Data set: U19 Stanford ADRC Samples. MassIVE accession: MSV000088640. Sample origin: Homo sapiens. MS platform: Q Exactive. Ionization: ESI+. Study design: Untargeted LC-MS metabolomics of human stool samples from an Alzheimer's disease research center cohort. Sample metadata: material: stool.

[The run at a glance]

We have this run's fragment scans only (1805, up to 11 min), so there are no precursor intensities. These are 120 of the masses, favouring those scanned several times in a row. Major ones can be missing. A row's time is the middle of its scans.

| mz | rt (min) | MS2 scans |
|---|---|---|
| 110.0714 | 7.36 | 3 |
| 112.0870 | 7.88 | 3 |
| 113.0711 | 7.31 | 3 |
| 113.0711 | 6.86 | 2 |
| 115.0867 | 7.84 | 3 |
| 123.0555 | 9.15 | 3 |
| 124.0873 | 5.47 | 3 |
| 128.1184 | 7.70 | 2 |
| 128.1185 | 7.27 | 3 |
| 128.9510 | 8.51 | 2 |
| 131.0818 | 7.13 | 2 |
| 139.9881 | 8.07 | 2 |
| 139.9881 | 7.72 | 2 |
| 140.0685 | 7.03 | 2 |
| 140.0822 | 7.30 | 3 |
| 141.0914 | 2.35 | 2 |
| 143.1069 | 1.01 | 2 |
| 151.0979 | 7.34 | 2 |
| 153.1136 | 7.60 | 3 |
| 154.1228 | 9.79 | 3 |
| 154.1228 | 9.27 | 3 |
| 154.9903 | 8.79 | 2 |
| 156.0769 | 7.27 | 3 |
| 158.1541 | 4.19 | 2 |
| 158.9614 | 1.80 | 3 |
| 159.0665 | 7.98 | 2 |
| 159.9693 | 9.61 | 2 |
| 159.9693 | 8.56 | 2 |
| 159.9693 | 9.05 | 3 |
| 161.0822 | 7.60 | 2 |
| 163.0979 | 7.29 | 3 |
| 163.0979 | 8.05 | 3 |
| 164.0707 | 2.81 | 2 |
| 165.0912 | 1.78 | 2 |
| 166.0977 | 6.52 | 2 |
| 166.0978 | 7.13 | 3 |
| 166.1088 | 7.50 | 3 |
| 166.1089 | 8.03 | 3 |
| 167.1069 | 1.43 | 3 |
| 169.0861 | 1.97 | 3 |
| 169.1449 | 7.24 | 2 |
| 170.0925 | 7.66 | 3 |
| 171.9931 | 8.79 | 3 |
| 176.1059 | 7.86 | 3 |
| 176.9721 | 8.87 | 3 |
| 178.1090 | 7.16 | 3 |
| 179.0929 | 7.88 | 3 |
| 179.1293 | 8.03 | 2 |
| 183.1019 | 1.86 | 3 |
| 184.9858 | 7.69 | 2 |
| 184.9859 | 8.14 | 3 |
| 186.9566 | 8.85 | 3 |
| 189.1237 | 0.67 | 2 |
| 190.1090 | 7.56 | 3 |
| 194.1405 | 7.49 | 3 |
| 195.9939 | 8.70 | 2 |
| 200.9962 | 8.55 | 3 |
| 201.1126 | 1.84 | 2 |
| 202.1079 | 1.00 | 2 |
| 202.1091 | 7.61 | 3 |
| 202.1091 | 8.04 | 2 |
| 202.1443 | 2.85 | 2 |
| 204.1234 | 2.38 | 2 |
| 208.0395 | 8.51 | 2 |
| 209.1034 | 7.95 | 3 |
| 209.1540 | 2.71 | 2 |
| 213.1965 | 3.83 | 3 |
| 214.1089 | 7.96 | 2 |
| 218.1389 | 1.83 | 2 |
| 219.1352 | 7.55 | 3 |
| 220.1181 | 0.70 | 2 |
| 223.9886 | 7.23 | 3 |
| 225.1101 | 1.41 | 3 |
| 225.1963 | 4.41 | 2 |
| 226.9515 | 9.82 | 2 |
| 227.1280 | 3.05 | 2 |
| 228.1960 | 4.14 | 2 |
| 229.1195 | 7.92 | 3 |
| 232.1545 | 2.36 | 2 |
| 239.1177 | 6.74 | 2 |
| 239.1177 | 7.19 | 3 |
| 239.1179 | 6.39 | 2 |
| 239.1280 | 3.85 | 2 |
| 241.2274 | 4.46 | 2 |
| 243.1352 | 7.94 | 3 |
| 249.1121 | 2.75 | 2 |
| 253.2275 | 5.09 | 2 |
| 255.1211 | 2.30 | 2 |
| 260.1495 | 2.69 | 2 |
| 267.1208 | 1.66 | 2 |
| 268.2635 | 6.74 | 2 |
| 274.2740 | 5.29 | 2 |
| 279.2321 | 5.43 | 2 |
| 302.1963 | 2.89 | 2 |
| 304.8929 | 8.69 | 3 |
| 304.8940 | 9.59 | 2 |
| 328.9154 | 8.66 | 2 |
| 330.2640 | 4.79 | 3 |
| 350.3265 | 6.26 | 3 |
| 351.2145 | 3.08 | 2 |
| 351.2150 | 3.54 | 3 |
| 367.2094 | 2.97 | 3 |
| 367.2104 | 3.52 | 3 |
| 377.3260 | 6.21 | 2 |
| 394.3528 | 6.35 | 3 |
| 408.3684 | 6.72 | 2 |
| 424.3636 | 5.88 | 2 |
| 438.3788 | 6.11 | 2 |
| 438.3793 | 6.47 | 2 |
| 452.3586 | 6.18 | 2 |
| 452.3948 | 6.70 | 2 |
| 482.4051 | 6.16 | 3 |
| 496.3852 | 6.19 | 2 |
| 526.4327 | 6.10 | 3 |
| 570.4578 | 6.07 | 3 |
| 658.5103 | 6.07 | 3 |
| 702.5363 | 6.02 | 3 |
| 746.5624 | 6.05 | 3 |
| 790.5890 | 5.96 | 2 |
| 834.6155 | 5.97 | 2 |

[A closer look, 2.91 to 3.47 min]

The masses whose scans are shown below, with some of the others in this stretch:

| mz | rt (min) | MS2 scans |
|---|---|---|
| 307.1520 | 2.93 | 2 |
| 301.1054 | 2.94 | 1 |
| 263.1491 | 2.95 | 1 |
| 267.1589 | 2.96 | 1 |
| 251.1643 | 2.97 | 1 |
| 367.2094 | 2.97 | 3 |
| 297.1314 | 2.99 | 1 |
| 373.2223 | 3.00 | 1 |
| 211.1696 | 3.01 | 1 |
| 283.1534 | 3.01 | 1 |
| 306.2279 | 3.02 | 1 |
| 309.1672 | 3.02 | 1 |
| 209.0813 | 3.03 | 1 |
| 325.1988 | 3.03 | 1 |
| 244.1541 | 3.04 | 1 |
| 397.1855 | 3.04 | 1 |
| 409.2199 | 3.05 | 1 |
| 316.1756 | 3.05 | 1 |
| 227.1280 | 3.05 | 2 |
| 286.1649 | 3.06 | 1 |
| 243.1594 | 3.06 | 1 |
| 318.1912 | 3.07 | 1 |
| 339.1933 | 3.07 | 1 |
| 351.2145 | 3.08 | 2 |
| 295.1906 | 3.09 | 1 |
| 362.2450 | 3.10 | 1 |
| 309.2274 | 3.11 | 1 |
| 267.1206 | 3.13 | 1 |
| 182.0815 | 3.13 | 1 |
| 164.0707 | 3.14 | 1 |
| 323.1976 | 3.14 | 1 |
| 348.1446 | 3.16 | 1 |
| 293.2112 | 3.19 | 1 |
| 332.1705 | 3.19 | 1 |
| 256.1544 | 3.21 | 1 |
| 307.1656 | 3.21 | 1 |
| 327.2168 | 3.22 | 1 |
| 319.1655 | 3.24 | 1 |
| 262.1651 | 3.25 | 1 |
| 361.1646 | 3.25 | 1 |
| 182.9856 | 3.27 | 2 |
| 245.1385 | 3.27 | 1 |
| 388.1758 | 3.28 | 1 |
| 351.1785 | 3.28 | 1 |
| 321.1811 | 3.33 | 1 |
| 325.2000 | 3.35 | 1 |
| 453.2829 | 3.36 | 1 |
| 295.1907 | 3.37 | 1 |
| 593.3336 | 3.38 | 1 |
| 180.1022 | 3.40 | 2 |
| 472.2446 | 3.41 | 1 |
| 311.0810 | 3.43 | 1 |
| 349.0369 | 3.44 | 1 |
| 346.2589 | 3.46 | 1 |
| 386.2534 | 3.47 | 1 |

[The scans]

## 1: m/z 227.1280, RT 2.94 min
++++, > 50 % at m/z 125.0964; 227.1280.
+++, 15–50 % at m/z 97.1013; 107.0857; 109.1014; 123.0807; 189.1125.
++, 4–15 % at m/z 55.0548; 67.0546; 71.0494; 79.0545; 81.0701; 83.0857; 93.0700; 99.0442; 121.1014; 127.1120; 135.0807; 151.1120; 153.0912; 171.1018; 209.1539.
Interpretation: Likely formula C12H18O4 ([M+H]+, ion C12H19O4+). Confidence 0.74.
Annotated peaks:
55.0548 C4H7+
67.0546 C5H7+
71.0494 C4H7O+
79.0545 C6H7+
81.0701 C6H9+
83.0857 C6H11+
93.0700 C7H9+
97.1013 C7H13+
99.0442 C5H7O2+
107.0857 C8H11+
109.1014 C8H13+
121.1014 C9H13+
123.0807 C8H11O+
125.0964 C8H13O+
127.1120 C8H15O+
135.0807 C9H11O+
151.1120 C10H15O+
153.0912 C9H13O2+
171.1018 C9H15O3+
189.1125 C9H17O4+
227.1280 precursor

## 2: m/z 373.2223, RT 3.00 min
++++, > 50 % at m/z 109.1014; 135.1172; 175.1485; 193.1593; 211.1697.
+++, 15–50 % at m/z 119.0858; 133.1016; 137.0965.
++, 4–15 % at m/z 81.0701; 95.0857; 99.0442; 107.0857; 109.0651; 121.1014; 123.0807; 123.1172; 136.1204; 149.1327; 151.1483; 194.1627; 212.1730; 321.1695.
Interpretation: Likely formula C19H32O7 ([M+H]+, ion C19H33O7+). Confidence 0.97.
Structure candidates for C19H32O7 [M+H]+, most likely first:
CC1=CC(=O)CC(C)(C)C1CCC(C)OC1OC(CO)C(O)C(O)C1O: 0.12
not listed: 0.88
Annotated peaks:
81.0701 C6H9+
95.0857 C7H11+
99.0442 C5H7O2+
107.0857 C8H11+
109.0651 C7H9O+
109.1014 C8H13+
119.0858 C9H11+
121.1014 C9H13+
123.0807 C8H11O+
123.1172 C9H15+
133.1016 C10H13+
135.1172 C10H15+
137.0965 C9H13O+
149.1327 C11H17+
151.1483 C11H19+
175.1485 C13H19+
193.1593 C13H21O+
211.1697 C13H23O2+
321.1695 C18H25O5+

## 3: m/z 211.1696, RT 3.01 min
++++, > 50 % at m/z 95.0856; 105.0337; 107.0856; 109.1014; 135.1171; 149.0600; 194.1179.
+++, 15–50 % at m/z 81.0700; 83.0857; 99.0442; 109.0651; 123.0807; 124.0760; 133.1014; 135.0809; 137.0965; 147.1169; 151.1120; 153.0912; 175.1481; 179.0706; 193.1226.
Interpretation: Likely formula C13H22O2 ([M+H]+, ion C13H23O2+). Confidence 0.92.
Annotated peaks:
81.0700 C6H9+
83.0857 C6H11+
95.0856 C7H11+
99.0442 C5H7O2+
107.0856 C8H11+
109.0651 C7H9O+
109.1014 C8H13+
123.0807 C8H11O+
133.1014 C10H13+
135.1171 C10H15+
137.0965 C9H13O+
147.1169 C11H15+
151.1120 C10H15O+
153.0912 C9H13O2+
175.1481 C13H19+

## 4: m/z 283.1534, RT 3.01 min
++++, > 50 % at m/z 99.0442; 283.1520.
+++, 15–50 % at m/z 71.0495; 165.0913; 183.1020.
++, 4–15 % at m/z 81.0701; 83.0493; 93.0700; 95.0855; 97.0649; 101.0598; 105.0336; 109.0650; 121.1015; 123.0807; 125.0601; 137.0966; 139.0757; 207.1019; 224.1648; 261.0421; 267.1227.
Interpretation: Mass differences fit C6H10O4 to 137.0966. Candidate ion formulas, none certain: C15H23O5+ 0.83. If C15H23O5+: fragments: 267.1227 C14H19O5+, 207.1019 C12H15O3+, 183.1020 C10H15O3+, 165.0913 C10H13O2+, 139.0757 C8H11O2+, 137.0966 C9H13O+, 125.0601 C7H9O2+, 123.0807 C8H11O+, 121.1015 C9H13+, 109.0650 C7H9O+, 105.0336 C7H5O+, 101.0598 C5H9O2+, 99.0442 C5H7O2+, 97.0649 C6H9O+, 95.0855 C7H11+, 93.0700 C7H9+, 83.0493 C5H7O+, 81.0701 C6H9+, 71.0495 C4H7O+.

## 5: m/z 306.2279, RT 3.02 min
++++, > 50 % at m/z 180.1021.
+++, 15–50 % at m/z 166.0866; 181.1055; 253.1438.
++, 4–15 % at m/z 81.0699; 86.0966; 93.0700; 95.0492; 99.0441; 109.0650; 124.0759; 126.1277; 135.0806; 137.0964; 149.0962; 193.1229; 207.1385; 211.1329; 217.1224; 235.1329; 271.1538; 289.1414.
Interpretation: Ion formula probably C15H32NO5+. The call may need more than this one scan.

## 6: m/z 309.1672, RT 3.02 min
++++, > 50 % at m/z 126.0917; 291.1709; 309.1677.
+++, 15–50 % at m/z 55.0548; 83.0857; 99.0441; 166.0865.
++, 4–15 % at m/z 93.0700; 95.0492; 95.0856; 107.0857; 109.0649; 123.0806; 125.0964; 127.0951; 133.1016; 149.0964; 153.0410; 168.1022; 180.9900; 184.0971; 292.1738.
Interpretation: Ion formula probably C15H26NaO5+. This ion alone may not settle the call. Much of the strong signal is not assigned to this ion.

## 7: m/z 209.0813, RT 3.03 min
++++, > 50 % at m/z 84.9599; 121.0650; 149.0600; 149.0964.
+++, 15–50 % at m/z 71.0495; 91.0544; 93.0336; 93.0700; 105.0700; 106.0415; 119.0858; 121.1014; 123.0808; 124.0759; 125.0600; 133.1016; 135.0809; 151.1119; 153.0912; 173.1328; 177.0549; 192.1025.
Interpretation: The ion is C11H13O4+. Confidence 1.00.
Annotated peaks:
71.0495 C4H7O+
91.0544 C7H7+
93.0336 C6H5O+
93.0700 C7H9+
105.0700 C8H9+
106.0415 C7H6O+•
119.0858 C9H11+
121.0650 C8H9O+
121.1014 C9H13+
123.0808 C8H11O+
125.0600 C7H9O2+
135.0809 C9H11O+
149.0600 C9H9O2+
153.0912 C9H13O2+
177.0549 C10H9O3+

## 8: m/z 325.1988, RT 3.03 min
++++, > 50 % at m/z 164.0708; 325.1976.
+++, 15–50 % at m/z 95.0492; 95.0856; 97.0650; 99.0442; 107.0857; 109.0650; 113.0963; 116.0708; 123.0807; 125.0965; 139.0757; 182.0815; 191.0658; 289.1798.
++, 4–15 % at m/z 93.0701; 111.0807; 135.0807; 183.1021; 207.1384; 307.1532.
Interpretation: By mass alone: 125.0965 C8H13O+, 123.0807 C8H11O+, 116.0708 C5H10NO2+, 113.0963 C7H13O+, 111.0807 C7H11O+, 109.0650 C7H9O+, 107.0857 C8H11+, 99.0442 C5H7O2+, 97.0650 C6H9O+, 95.0856 C7H11+, 95.0492 C6H7O+, 93.0701 C7H9+.

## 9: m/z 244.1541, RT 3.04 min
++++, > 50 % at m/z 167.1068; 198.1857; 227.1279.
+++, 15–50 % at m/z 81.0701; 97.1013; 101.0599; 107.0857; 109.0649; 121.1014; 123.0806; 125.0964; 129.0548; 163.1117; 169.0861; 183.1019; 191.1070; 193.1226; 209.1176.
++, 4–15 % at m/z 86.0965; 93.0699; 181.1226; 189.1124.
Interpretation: Elutes with scan 1, and together they fit one molecule, C12H18O4, as [M+H]+ there and [M+NH4]+ here. The ion is then C12H22NO4+.
Annotated peaks:
81.0701 C6H9+
93.0699 C7H9+
97.1013 C7H13+
101.0599 C5H9O2+
107.0857 C8H11+
109.0649 C7H9O+
121.1014 C9H13+
123.0806 C8H11O+
125.0964 C8H13O+
129.0548 C6H9O3+
163.1117 C11H15O+
167.1068 C10H15O2+
169.0861 C9H13O3+
181.1226 C11H17O2+
183.1019 C10H15O3+
189.1124 C9H17O4+
191.1070 C12H15O2+
209.1176 C12H17O3+
227.1279 C12H19O4+

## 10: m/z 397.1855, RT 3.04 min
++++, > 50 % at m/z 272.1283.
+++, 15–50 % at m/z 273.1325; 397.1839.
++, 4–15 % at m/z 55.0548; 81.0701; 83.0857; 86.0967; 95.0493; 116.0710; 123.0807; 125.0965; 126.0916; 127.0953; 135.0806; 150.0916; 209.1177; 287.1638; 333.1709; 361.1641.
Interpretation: The ion is C20H29O8+. A better scan would help confirm this. Much of the strong signal is not assigned to this ion.

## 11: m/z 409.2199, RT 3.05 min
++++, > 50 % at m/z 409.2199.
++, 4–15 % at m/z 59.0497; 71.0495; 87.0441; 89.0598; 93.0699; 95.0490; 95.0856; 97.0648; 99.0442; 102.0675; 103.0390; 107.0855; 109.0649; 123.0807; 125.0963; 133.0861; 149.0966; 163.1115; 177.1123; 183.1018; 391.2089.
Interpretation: Mass differences fit H2O to 391.2089. By mass alone: 163.1115 C11H15O+, 149.0966 C10H13O+, 133.0861 C6H13O3+, 125.0963 C8H13O+, 123.0807 C8H11O+, 109.0649 C7H9O+, 107.0855 C8H11+, 103.0390 C4H7O3+, 99.0442 C5H7O2+, 97.0648 C6H9O+, 95.0856 C7H11+, 95.0490 C6H7O+, 93.0699 C7H9+, 89.0598 C4H9O2+, 87.0441 C4H7O2+, 71.0495 C4H7O+, 59.0497 C3H7O+. Commonly read as 133.0861 (polyethylene glycol unit), 89.0598 (polyethylene glycol unit), though other structures fit.

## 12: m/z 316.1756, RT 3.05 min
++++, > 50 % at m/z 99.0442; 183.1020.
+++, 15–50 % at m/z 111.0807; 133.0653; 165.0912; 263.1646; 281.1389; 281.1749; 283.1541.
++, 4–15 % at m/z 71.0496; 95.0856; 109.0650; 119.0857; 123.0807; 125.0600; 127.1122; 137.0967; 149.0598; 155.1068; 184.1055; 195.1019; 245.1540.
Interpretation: Likely formula C15H22O6 ([M+NH4]+, ion C15H26NO6+). Confidence 0.99.
Annotated peaks:
71.0496 C4H7O+
95.0856 C7H11+
99.0442 C5H7O2+
109.0650 C7H9O+
111.0807 C7H11O+
119.0857 C9H11+
123.0807 C8H11O+
125.0600 C7H9O2+
127.1122 C8H15O+
133.0653 C9H9O+
137.0967 C9H13O+
149.0598 C9H9O2+
155.1068 C9H15O2+
165.0912 C10H13O2+
183.1020 C10H15O3+
195.1019 C11H15O3+
281.1389 C15H21O5+

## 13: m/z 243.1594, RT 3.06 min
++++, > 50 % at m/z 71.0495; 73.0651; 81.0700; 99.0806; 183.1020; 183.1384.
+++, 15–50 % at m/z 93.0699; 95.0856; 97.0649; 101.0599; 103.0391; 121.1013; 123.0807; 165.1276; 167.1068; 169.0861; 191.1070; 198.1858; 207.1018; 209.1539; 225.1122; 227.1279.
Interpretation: Mass differences fit C2H4O2 to 183.1384. By mass alone: 165.1276 C11H17O+, 123.0807 C8H11O+, 121.1013 C9H13+, 103.0391 C4H7O3+, 101.0599 C5H9O2+, 99.0806 C6H11O+, 97.0649 C6H9O+, 95.0856 C7H11+, 93.0699 C7H9+, 81.0700 C6H9+, 73.0651 C4H9O+, 71.0495 C4H7O+.

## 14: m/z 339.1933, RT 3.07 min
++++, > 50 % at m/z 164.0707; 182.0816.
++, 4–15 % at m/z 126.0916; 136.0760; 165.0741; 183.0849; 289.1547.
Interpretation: By mass alone: 136.0760 C8H10NO+, 126.0916 C7H12NO+.

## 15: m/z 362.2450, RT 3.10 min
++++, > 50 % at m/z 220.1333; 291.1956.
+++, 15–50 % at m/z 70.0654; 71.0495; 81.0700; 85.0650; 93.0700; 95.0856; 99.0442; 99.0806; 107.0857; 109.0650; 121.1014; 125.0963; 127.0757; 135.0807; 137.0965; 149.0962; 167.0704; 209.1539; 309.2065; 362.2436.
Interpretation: By mass alone: 149.0962 C10H13O+, 137.0965 C9H13O+, 135.0807 C9H11O+, 127.0757 C7H11O2+, 125.0963 C8H13O+, 121.1014 C9H13+, 109.0650 C7H9O+, 107.0857 C8H11+, 99.0806 C6H11O+, 99.0442 C5H7O2+, 95.0856 C7H11+, 93.0700 C7H9+, 85.0650 C5H9O+, 81.0700 C6H9+, 71.0495 C4H7O+, 70.0654 C4H8N+. Commonly read as 70.0654 (proline immonium), though other structures fit.

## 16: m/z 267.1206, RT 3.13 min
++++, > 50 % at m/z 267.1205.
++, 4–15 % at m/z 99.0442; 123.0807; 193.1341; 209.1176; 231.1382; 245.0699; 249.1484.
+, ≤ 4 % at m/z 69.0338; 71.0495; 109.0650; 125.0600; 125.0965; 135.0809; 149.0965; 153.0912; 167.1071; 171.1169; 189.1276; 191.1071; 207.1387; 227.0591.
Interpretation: Likely formula C12H20O5 ([M+Na]+, ion C12H20NaO5+). Confidence 0.85.
Annotated peaks:
69.0338 C4H5O+
71.0495 C4H7O+
99.0442 C5H7O2+
109.0650 C7H9O+
123.0807 C8H11O+
125.0600 C7H9O2+
125.0965 C8H13O+
135.0809 C9H11O+
149.0965 C10H13O+
153.0912 C9H13O2+
167.1071 C10H15O2+
191.1071 C12H15O2+
209.1176 C12H17O3+
267.1205 precursor

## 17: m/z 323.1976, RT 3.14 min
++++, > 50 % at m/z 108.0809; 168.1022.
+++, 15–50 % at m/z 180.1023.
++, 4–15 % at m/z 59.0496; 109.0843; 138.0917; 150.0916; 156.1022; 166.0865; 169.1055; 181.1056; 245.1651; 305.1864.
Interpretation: Ion formula probably C17H27N2O4+. Confidence 0.64.
Annotated peaks:
59.0496 C3H7O+
108.0809 C7H10N+
138.0917 C8H12NO+
150.0916 C9H12NO+
156.1022 C8H14NO2+
166.0865 C9H12NO2+
168.1022 C9H14NO2+
180.1023 C10H14NO2+
245.1651 C15H21N2O+
305.1864 C17H25N2O3+

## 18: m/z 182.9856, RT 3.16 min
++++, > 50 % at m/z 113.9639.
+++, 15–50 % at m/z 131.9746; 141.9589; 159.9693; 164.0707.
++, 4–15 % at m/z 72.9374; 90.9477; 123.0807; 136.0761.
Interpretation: Reads as inorganic or metal-containing ion. Confidence 0.80.

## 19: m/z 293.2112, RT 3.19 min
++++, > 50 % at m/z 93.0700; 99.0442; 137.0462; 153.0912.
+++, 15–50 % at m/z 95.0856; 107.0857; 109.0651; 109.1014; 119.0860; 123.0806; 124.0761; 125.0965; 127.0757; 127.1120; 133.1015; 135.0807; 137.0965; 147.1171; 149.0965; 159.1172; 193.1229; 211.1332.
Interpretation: Likely formula C18H28O3 ([M+H]+, ion C18H29O3+). Confidence 0.87.
Annotated peaks:
93.0700 C7H9+
95.0856 C7H11+
99.0442 C5H7O2+
107.0857 C8H11+
109.0651 C7H9O+
109.1014 C8H13+
119.0860 C9H11+
123.0806 C8H11O+
125.0965 C8H13O+
127.0757 C7H11O2+
127.1120 C8H15O+
133.1015 C10H13+
135.0807 C9H11O+
137.0965 C9H13O+
147.1171 C11H15+
149.0965 C10H13O+
153.0912 C9H13O2+
159.1172 C12H15+
193.1229 C12H17O2+
211.1332 C12H19O3+

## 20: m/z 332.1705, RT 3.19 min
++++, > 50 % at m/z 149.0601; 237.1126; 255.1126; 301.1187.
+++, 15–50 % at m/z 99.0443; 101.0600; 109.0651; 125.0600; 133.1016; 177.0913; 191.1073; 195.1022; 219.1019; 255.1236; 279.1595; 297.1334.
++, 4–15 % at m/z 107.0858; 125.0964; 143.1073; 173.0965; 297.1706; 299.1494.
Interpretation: Likely formula C15H22O7 ([M+NH4]+, ion C15H26NO7+). Confidence 0.95.
Annotated peaks:
99.0443 C5H7O2+
101.0600 C5H9O2+
107.0858 C8H11+
109.0651 C7H9O+
125.0600 C7H9O2+
125.0964 C8H13O+
133.1016 C10H13+
143.1073 C8H15O2+
149.0601 C9H9O2+
173.0965 C12H13O+
177.0913 C11H13O2+
191.1073 C12H15O2+
195.1022 C11H15O3+
219.1019 C13H15O3+
237.1126 C13H17O4+
255.1236 C13H19O5+
297.1334 C15H21O6+

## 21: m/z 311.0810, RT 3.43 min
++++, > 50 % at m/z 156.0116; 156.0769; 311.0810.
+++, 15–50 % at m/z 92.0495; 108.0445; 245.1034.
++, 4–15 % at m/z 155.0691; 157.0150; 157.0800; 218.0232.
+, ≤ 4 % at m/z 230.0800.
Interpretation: Putatively Sulfadimethoxine (C12H14N4O4S, [M+H]+): COc1cc(NS(=O)(=O)c2ccc(N)cc2)nc(OC)n1 Ambiguous: Sulfadoxine (COc1ncnc(NS(=O)(=O)c2ccc(N)cc2)c1OC) fits too.
Annotated peaks:
92.0495 C6H6N+
108.0445 C6H6NO+
156.0116 C6H6NO2S+
156.0769 C6H10N3O2+
218.0232 C6H8N3O4S+
245.1034 C12H13N4O2+
311.0810 precursor

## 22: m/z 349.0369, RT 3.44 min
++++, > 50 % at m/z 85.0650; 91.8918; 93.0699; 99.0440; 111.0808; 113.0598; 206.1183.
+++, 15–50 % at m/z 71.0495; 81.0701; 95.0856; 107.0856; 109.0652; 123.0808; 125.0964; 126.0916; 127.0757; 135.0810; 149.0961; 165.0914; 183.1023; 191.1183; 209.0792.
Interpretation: Comes out with scan 21, and the two masses fit one molecule, C12H14N4O4S, as [M+H]+ there and [M+K]+ here. Tentatively Sulfadimethoxine, COc1cc(NS(=O)(=O)c2ccc(N)cc2)nc(OC)n1 or a related isomer (C12H14N4O4S, [M+K]+). This ion alone may not settle the call. Confidence 0.53.
Annotated peaks:
71.0495 C4H7O+
81.0701 C6H9+
85.0650 C5H9O+
93.0699 C7H9+
95.0856 C7H11+
99.0440 C5H7O2+
107.0856 C8H11+
109.0652 C7H9O+
111.0808 C7H11O+
113.0598 C6H9O2+
123.0808 C8H11O+
125.0964 C8H13O+
126.0916 C7H12NO+
127.0757 C7H11O2+
135.0810 C9H11O+
149.0961 C10H13O+
165.0914 C10H13O2+
209.0792 C9H11N3O3+•

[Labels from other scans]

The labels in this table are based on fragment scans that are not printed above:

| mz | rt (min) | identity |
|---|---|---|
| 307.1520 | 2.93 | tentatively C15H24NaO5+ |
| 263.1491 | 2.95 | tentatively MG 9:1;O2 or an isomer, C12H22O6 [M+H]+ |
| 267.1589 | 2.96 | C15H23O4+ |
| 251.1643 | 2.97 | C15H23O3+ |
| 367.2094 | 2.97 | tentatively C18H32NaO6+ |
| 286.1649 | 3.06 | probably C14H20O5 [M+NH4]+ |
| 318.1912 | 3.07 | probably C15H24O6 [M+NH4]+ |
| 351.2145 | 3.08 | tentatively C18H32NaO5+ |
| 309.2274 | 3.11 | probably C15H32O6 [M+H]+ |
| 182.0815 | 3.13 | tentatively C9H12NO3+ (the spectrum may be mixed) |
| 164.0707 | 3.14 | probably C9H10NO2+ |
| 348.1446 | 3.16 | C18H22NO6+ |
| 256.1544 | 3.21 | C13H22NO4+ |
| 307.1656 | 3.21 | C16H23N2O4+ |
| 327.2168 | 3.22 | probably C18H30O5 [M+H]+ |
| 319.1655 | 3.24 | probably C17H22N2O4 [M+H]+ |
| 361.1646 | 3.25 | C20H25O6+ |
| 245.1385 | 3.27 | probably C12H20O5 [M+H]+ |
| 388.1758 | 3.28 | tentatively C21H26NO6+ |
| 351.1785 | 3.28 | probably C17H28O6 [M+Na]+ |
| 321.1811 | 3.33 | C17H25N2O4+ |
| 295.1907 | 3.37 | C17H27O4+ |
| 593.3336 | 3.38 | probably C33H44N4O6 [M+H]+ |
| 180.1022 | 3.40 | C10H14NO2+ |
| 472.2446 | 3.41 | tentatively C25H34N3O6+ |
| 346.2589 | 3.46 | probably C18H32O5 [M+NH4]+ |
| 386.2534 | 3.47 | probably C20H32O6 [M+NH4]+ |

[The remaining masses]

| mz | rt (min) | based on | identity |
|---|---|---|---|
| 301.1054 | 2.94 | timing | probably [M+K]+ of the molecule that gives 263.1491 (tentatively MG 9:1;O2 or an isomer) |
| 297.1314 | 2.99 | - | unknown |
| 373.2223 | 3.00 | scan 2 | probably C19H32O7 [M+H]+ |
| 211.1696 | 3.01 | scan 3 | probably C13H22O2 [M+H]+ |
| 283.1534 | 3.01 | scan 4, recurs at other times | unknown (perhaps background, or a peak's tail) |
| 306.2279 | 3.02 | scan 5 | tentatively C15H32NO5+ |
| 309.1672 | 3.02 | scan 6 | tentatively C15H26NaO5+ (the spectrum may be mixed) |
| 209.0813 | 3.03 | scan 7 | C11H13O4+ |
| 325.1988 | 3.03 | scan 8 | unknown |
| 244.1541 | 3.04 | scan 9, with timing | probably [M+NH4]+ of the molecule that gives 227.1280 (C12H18O4) |
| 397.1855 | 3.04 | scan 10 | probably C20H29O8+ (the spectrum may be mixed) |
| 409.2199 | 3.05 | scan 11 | unknown |
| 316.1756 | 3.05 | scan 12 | probably C15H22O6 [M+NH4]+ |
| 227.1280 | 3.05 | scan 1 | probably C12H18O4 [M+H]+ |
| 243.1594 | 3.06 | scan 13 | unknown |
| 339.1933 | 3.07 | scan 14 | unknown |
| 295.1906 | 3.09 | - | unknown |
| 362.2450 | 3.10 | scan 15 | unknown |
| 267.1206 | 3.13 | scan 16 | probably C12H20O5 [M+Na]+ |
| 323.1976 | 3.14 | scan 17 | tentatively C17H27N2O4+ |
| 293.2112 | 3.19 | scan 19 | probably C18H28O3 [M+H]+ |
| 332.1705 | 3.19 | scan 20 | probably C15H22O7 [M+NH4]+ |
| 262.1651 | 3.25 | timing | probably [M+NH4]+ of the molecule that gives 245.1385 (C12H20O5) |
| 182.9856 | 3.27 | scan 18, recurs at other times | probably an inorganic or metal-containing ion (perhaps background, or a peak's tail) |
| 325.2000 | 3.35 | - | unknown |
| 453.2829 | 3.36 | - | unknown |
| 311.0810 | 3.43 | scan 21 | putatively Sulfadimethoxine or an isomer, C12H14N4O4S [M+H]+, often an added standard |
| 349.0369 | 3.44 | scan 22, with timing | probably [M+K]+ of the molecule that gives 311.0810 (putatively Sulfadimethoxine or an isomer), often an added standard |

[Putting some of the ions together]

- At 2.95 min, 2 masses probably come from one molecule, tentatively MG 9:1;O2 or an isomer (C12H22O6): 263.1491 [M+H]+ and 301.1054 [M+K]+.
- At 3.05 min, 2 masses probably come from one molecule, C12H18O4: 227.1280 [M+H]+ and 244.1541 [M+NH4]+.
- At 3.27 min, 2 masses probably come from one molecule, C12H20O5: 245.1385 [M+H]+ and 262.1651 [M+NH4]+.
- At 3.43 min, 2 masses probably come from one molecule, putatively Sulfadimethoxine or an isomer (C12H14N4O4S), often an added standard: 311.0810 [M+H]+ and 349.0369 [M+K]+.